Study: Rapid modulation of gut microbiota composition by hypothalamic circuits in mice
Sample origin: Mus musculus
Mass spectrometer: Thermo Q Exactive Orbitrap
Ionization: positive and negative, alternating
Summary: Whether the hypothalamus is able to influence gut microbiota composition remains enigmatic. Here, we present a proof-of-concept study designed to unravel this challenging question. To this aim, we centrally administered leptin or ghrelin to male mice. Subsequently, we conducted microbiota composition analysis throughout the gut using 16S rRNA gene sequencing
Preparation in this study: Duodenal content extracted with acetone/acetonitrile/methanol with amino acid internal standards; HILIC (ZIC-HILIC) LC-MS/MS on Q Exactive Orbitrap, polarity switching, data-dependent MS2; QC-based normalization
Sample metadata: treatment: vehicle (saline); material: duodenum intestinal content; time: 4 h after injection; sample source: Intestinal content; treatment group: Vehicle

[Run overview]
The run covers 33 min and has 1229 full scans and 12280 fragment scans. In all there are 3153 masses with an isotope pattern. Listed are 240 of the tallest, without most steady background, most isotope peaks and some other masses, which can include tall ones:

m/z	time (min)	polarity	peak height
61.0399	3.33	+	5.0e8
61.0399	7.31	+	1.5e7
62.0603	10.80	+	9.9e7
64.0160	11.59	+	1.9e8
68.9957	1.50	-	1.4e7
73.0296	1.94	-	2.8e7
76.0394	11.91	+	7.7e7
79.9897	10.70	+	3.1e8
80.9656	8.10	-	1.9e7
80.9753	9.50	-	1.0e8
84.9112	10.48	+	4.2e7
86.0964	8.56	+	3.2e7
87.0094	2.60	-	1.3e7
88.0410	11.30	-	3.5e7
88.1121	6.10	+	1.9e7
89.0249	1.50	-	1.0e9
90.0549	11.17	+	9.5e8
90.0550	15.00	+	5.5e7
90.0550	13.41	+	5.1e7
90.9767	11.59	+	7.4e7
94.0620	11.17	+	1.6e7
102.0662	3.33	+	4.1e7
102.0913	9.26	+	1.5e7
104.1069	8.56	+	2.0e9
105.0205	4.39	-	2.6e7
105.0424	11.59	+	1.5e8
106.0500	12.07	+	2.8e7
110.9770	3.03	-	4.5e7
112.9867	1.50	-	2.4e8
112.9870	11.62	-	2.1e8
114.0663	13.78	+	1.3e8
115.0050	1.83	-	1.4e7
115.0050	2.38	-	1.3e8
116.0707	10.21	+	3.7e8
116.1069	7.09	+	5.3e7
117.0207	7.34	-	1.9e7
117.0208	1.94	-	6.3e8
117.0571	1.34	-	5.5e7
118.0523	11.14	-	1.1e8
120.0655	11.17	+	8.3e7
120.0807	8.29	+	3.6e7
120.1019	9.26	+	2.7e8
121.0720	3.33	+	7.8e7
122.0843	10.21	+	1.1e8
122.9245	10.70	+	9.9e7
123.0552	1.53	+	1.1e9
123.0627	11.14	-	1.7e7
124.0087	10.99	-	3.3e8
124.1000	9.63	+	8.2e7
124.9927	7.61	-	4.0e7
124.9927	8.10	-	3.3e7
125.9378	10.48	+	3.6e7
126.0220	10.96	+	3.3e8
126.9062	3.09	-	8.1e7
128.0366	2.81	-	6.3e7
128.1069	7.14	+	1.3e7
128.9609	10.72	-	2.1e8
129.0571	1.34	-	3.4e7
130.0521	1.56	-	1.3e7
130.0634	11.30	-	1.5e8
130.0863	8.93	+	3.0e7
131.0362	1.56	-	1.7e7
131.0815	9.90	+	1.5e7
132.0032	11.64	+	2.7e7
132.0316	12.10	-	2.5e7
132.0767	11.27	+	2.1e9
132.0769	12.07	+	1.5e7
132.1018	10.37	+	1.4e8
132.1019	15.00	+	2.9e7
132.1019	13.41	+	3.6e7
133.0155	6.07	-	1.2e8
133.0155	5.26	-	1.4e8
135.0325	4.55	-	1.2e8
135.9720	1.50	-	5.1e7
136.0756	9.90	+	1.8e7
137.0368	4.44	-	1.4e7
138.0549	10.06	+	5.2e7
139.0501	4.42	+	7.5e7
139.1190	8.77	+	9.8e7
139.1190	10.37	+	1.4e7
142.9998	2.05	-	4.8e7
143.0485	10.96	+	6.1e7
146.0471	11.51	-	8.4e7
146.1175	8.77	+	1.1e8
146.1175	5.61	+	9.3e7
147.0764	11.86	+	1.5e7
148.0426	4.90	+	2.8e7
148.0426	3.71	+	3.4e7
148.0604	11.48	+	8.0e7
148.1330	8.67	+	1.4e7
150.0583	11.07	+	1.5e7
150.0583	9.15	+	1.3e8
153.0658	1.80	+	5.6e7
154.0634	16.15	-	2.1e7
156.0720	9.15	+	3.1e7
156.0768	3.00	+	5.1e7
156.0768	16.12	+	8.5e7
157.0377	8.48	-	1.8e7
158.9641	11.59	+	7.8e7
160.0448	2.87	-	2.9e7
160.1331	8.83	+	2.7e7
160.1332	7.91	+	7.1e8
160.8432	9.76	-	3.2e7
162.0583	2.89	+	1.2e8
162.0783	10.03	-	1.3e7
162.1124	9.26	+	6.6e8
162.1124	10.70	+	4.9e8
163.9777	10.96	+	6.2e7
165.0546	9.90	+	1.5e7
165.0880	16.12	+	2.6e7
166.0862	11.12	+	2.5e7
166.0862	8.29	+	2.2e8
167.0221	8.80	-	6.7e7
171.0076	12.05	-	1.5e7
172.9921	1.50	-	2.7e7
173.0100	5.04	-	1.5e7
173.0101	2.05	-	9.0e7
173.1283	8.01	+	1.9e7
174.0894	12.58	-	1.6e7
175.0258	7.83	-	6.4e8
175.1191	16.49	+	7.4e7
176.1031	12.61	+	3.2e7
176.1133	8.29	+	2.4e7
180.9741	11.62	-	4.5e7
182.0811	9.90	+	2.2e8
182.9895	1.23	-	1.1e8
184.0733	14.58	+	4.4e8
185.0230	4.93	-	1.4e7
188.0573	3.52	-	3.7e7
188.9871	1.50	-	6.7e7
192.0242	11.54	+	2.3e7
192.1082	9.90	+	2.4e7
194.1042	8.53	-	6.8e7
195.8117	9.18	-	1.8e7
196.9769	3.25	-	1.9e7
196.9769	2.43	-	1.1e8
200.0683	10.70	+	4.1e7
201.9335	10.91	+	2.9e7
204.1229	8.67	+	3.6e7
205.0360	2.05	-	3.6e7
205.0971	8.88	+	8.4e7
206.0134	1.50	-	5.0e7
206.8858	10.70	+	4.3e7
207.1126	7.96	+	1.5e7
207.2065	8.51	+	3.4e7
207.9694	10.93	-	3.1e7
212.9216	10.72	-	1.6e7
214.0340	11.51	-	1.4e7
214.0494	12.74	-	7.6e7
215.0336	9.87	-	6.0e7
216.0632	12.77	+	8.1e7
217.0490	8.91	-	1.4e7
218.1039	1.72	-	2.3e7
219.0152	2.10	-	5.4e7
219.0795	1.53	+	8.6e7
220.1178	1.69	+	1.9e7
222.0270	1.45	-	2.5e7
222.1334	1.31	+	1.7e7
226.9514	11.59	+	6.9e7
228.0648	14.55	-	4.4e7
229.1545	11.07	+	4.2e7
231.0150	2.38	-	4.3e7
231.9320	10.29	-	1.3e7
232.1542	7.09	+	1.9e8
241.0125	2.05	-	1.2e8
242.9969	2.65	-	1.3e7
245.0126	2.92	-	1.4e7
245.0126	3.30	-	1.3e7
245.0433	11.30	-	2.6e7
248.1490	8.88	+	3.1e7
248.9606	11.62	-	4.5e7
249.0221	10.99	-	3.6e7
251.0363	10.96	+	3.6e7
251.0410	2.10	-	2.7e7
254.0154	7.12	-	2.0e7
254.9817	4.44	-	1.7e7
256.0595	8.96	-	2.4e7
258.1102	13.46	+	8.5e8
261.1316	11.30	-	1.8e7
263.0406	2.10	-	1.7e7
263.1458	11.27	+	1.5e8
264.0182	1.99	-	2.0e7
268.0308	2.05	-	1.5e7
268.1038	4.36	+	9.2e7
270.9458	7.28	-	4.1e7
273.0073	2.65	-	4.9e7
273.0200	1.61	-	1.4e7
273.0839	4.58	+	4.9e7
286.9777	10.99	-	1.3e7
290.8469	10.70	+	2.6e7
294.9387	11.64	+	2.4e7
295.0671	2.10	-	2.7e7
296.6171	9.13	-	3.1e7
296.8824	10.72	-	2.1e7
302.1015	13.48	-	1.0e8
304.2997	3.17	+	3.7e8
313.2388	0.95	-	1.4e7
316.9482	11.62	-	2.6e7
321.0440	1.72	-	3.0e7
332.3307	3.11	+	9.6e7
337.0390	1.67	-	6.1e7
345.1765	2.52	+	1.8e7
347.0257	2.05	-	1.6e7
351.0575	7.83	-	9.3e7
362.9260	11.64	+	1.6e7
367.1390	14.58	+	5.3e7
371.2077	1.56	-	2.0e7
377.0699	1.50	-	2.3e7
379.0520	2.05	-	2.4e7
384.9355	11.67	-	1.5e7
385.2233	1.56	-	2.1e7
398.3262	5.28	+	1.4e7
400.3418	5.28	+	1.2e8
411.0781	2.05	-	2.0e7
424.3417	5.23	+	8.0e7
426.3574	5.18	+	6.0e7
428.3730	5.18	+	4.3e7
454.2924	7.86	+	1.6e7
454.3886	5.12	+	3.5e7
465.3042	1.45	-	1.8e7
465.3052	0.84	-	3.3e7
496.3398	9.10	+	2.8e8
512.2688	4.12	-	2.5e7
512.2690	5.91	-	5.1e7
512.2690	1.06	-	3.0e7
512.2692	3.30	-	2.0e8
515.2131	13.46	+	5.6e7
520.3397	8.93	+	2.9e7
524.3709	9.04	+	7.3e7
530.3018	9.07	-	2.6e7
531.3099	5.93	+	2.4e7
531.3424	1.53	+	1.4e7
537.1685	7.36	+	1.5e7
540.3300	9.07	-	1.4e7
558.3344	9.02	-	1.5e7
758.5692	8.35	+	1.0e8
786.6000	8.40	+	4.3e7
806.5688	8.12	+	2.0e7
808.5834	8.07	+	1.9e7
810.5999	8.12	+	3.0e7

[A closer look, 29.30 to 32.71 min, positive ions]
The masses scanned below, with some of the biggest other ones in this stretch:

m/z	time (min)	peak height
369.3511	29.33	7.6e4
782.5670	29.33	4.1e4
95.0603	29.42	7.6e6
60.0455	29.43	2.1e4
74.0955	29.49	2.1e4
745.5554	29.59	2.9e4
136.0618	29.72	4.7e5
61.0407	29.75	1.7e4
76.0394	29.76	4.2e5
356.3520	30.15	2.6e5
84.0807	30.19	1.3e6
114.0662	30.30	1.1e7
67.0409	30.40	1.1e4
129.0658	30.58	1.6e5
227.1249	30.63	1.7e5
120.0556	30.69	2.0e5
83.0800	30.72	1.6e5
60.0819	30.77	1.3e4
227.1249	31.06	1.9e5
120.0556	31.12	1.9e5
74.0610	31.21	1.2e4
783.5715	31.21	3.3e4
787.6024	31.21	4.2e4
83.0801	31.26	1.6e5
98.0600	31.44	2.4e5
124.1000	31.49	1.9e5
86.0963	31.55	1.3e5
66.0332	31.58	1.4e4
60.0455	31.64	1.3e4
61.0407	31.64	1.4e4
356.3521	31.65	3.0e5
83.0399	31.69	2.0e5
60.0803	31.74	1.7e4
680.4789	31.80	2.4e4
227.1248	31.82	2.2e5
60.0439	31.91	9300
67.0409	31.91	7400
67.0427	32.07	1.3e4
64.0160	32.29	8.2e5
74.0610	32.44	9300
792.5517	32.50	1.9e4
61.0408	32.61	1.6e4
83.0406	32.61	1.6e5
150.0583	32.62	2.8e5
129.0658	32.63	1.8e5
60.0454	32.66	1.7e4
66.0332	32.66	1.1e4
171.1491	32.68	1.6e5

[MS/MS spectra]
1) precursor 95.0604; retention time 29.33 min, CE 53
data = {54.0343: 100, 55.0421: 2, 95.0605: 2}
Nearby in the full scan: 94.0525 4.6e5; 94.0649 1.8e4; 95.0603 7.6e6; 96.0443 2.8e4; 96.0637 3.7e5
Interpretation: Composition C5H7N2+; not identified further. Estimated probability 1.00.
Annotated peaks: 54.0343: C3H4N+ (C2H3N lost); 95.0605: C5H7N2+ precursor

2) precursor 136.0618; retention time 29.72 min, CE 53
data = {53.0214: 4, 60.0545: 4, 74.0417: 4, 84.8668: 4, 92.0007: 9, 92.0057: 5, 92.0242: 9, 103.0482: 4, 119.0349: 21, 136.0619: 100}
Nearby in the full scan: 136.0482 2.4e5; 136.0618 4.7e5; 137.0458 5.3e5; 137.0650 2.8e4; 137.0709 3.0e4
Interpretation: Composition C5H6N5+; not identified further. This scan alone may not settle the call.

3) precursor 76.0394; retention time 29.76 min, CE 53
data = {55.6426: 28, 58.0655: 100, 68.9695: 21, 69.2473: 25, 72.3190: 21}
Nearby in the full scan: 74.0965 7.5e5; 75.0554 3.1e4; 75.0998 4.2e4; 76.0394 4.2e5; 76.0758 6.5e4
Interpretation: Best ion formula, uncertain: C2H6NO2+. This scan alone may not settle the call. Some main peaks are unassigned, so the spectrum may be mixed.

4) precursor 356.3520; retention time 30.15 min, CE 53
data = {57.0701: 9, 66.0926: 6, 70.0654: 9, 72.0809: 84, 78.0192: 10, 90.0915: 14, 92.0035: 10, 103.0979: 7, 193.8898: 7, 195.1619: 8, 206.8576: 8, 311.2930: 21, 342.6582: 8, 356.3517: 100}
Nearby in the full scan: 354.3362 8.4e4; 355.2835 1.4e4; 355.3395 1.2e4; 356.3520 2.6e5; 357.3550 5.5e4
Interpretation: Composition C22H46NO2+; not identified further. This scan alone may not settle the call. Estimated probability 0.97.
Ranked candidates: 0.11 dec-9-enyl dodecanoate, C=CCCCCCCCCOC(=O)CCCCCCCCCCC as [M+NH4]+; 0.07 N,N-dimethyl-2-[(5-tridecyloxolan-2-yl)methoxy]ethanamine, CCCCCCCCCCCCCC1CCC(COCCN(C)C)O1 as [M+H]+; 0.03 2-(dimethylamino)ethyl octadecanoate, CCCCCCCCCCCCCCCCCC(=O)OCCN(C)C as [M+H]+; 0.79 none of these
Annotated peaks: 57.0701: C4H9+; 70.0654: C4H8N+; 72.0809: C4H10N+; 90.0915: C4H12NO+; 356.3517: C22H46NO2+ precursor

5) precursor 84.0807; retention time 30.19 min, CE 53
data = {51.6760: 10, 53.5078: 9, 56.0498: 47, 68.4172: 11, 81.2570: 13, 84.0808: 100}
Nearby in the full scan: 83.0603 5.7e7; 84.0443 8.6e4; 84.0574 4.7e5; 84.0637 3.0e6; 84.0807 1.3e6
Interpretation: Composition C5H10N+; not identified further. This scan alone may not settle the call. Estimated probability 0.98. The spectrum may be mixed.
Ranked candidates for C5H11NO [M+H-H2O]+: 0.18 Isovaleramide, CC(C)CC(N)=O; 0.04 N-Butylformamide, CCCCNC=O; 0.78 none of these
Annotated peaks: 56.0498: C3H6N+ (C2H4 lost); 84.0808: C5H10N+ precursor

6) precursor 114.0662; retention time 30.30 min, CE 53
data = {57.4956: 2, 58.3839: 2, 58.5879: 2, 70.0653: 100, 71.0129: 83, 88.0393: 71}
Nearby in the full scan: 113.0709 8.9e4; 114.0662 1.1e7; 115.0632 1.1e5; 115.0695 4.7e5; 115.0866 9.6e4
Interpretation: Likely formula C4H7N3O ([M+H]+, ion C4H8N3O+).

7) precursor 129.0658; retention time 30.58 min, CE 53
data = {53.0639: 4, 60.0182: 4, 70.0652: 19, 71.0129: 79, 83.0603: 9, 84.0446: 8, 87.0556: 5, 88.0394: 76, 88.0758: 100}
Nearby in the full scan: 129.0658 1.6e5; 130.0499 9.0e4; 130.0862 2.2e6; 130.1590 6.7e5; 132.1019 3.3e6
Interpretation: Composition C5H9N2O2+; not identified further. Estimated probability 1.00.
Annotated peaks: 70.0652: C4H8N+ (CHNO2 lost); 71.0129: C3H3O2+ (C2H6N2 lost); 83.0603: C4H7N2+ (CH2O2 lost); 84.0446: C4H6NO+ (CH3NO lost); 87.0556: C3H7N2O+ (C2H2O lost); 88.0394: C3H6NO2+ (C2H3N lost)

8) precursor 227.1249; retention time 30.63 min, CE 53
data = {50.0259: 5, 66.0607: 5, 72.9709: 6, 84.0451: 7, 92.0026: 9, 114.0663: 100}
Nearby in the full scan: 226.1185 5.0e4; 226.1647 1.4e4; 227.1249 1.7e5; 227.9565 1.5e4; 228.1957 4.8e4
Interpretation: Composition C8H15N6O2+; not identified further. This scan alone may not settle the call. Estimated probability 0.96.
Annotated peaks: 84.0451: C4H6NO+; 114.0663: C4H8N3O+

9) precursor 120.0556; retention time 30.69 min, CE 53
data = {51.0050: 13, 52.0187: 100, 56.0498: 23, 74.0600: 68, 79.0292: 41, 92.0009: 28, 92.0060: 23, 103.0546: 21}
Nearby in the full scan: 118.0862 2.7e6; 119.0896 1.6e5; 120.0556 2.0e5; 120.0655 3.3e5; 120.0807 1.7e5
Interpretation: Composition C6H6N3+; not identified further. This scan alone may not settle the call. The spectrum may be mixed.

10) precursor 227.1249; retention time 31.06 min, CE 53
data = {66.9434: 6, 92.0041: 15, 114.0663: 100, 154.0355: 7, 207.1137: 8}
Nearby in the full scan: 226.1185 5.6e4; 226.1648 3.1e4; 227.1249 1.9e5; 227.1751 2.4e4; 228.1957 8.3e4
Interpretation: Composition C8H15N6O2+; not identified further. This scan alone may not settle the call. Estimated probability 0.96.
Annotated peaks: 114.0663: C4H8N3O+

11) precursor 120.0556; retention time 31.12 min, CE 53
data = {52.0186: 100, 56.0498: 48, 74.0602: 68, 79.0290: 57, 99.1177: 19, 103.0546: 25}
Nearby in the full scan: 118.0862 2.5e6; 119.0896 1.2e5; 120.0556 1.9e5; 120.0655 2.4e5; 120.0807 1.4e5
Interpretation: Composition C6H6N3+; not identified further. The spectrum may be mixed.

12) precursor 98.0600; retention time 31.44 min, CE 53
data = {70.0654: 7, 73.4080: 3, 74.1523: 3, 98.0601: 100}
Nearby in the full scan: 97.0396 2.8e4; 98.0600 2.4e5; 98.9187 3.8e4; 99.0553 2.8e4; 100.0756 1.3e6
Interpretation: Composition C5H8NO+; not identified further. This scan alone may not settle the call. Estimated probability 0.98.
Ranked candidates for C5H9NO2 [M+H-H2O]+: 0.10 Proline, O=C(O)C1CCCN1; 0.90 none of these
Annotated peaks: 70.0654: C4H8N+ (CO lost); 98.0601: C5H8NO+ precursor

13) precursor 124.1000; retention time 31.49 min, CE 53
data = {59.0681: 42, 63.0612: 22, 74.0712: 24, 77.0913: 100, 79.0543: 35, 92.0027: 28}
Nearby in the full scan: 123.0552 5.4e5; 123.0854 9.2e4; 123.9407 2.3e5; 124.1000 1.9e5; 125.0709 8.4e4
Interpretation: By mass alone: 79.0543 C6H7+. No formula scored well. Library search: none. The spectrum may be mixed.

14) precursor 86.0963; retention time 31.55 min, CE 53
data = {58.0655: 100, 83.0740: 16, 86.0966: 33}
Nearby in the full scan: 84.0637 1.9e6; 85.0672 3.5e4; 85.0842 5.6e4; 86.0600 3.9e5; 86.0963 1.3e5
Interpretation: Likely formula C5H11N ([M+H]+, ion C5H12N+). This scan alone may not settle the call. Estimated probability 0.82. The spectrum may be mixed.
Annotated peaks: 58.0655: C3H8N+ (C2H4 lost); 86.0966: C5H12N+ precursor

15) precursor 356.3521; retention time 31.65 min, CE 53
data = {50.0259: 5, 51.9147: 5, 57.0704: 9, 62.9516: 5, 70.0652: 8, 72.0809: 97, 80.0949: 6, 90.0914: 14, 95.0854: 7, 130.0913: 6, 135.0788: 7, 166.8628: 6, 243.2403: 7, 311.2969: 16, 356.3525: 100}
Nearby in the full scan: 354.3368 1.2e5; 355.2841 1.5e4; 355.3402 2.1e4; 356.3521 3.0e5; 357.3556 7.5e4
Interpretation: Likely formula C22H45NO2 ([M+H]+, ion C22H46NO2+). Estimated probability 0.85. Class: Fatty Acyls. This scan alone may not settle the call.
Ranked candidates for C22H45NO2 [M+H]+: 0.15 2-(dimethylamino)ethyl octadecanoate, CCCCCCCCCCCCCCCCCC(=O)OCCN(C)C; 0.85 none of these
Annotated peaks: 57.0704: C4H9+; 70.0652: C4H8N+; 72.0809: C4H10N+; 90.0914: C4H12NO+; 95.0854: C7H11+; 356.3525: C22H46NO2+ precursor

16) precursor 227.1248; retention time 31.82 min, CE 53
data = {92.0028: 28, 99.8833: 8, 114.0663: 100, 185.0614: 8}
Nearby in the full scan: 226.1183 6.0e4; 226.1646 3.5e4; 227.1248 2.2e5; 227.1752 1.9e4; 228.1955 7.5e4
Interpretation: Composition C8H15N6O2+; not identified further. This scan alone may not settle the call. Estimated probability 0.96.
Annotated peaks: 114.0663: C4H8N3O+

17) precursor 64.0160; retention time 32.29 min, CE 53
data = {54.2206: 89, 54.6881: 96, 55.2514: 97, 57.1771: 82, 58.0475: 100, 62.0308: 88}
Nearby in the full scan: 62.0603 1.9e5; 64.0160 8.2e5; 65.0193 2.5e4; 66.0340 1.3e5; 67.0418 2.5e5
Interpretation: Best ion formula, uncertain: C2H3NNa+. May be an in-source fragment. Some main peaks are unassigned, so the spectrum may be mixed.

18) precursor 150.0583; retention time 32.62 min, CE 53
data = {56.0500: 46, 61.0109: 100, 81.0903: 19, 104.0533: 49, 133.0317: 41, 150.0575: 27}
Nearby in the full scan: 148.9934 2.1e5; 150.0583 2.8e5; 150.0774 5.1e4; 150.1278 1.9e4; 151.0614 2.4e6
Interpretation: Losses from the precursor: NH3 to 133.0317, CH2O2 to 104.0533. By mass alone: 56.0500 C3H6N+. No formula scored well. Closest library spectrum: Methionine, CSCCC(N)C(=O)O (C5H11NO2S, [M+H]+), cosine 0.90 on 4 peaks; too weak to name it.

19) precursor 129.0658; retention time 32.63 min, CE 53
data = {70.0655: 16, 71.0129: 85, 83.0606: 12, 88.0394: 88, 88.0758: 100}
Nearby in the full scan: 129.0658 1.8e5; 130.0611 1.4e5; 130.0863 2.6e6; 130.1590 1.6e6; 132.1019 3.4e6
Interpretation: Composition C5H9N2O2+; not identified further. Estimated probability 1.00. Class: Carboxylic acids and derivatives.
Annotated peaks: 70.0655: C4H8N+ (CHNO2 lost); 71.0129: C3H3O2+ (C2H6N2 lost); 83.0606: C4H7N2+ (CH2O2 lost); 88.0394: C3H6NO2+ (C2H3N lost)

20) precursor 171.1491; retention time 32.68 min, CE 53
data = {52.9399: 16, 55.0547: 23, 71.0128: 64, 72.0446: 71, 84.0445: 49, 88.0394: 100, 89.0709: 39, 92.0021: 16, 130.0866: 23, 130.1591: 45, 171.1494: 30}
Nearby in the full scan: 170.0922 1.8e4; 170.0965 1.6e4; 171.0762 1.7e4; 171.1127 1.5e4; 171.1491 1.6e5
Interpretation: Composition C9H19N2O+; not identified further. This scan alone may not settle the call. Some main peaks are unassigned, so the spectrum may be mixed.

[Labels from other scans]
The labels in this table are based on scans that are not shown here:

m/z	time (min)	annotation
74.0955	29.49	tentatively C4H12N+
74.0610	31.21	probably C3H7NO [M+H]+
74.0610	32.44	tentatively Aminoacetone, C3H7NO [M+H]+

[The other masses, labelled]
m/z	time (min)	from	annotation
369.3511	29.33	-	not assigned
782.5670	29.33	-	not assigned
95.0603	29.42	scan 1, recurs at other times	C5H7N2+ (perhaps background, or a peak's tail)
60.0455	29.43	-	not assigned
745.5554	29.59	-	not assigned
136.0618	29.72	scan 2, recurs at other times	probably C5H6N5+ (perhaps background, or a peak's tail)
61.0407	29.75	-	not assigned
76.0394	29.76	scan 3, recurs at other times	tentatively C2H6NO2+ (the spectrum may be mixed) (perhaps background, or a peak's tail)
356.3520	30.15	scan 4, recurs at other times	probably C22H46NO2+ (perhaps background, or a peak's tail)
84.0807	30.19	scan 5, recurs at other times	probably C5H10N+ (the spectrum may be mixed) (perhaps background, or a peak's tail)
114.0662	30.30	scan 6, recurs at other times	probably C4H7N3O [M+H]+ (perhaps background, or a peak's tail)
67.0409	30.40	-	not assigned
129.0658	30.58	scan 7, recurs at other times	C5H9N2O2+ (perhaps background, or a peak's tail)
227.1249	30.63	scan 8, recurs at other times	probably C8H15N6O2+ (perhaps background, or a peak's tail)
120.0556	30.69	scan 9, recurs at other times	probably C6H6N3+ (the spectrum may be mixed) (perhaps background, or a peak's tail)
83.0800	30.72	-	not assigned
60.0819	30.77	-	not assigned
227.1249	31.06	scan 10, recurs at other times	probably C8H15N6O2+ (perhaps background, or a peak's tail)
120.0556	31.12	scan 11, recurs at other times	probably C6H6N3+ (the spectrum may be mixed) (perhaps background, or a peak's tail)
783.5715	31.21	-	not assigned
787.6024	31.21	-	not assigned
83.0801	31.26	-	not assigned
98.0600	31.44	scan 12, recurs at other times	probably C5H8NO+ (perhaps background, or a peak's tail)
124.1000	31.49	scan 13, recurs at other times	not assigned (perhaps background, or a peak's tail)
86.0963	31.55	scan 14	probably C5H11N [M+H]+ (the spectrum may be mixed)
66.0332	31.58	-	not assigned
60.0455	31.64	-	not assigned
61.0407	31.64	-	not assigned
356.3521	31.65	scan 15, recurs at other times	probably C22H45NO2 [M+H]+ (perhaps background, or a peak's tail)
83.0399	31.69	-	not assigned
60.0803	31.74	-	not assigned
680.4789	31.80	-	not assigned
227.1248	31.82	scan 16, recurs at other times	probably C8H15N6O2+ (perhaps background, or a peak's tail)
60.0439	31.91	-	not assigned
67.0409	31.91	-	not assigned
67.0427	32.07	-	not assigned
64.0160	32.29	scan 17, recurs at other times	tentatively C2H3NNa+ (the spectrum may be mixed) (perhaps background, or a peak's tail)
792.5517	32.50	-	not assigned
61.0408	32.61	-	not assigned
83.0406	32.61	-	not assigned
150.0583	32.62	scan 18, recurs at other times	not assigned (perhaps background, or a peak's tail)
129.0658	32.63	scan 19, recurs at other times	C5H9N2O2+ (perhaps background, or a peak's tail)
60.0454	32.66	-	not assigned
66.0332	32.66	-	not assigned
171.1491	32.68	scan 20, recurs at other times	probably C9H19N2O+ (the spectrum may be mixed) (perhaps background, or a peak's tail)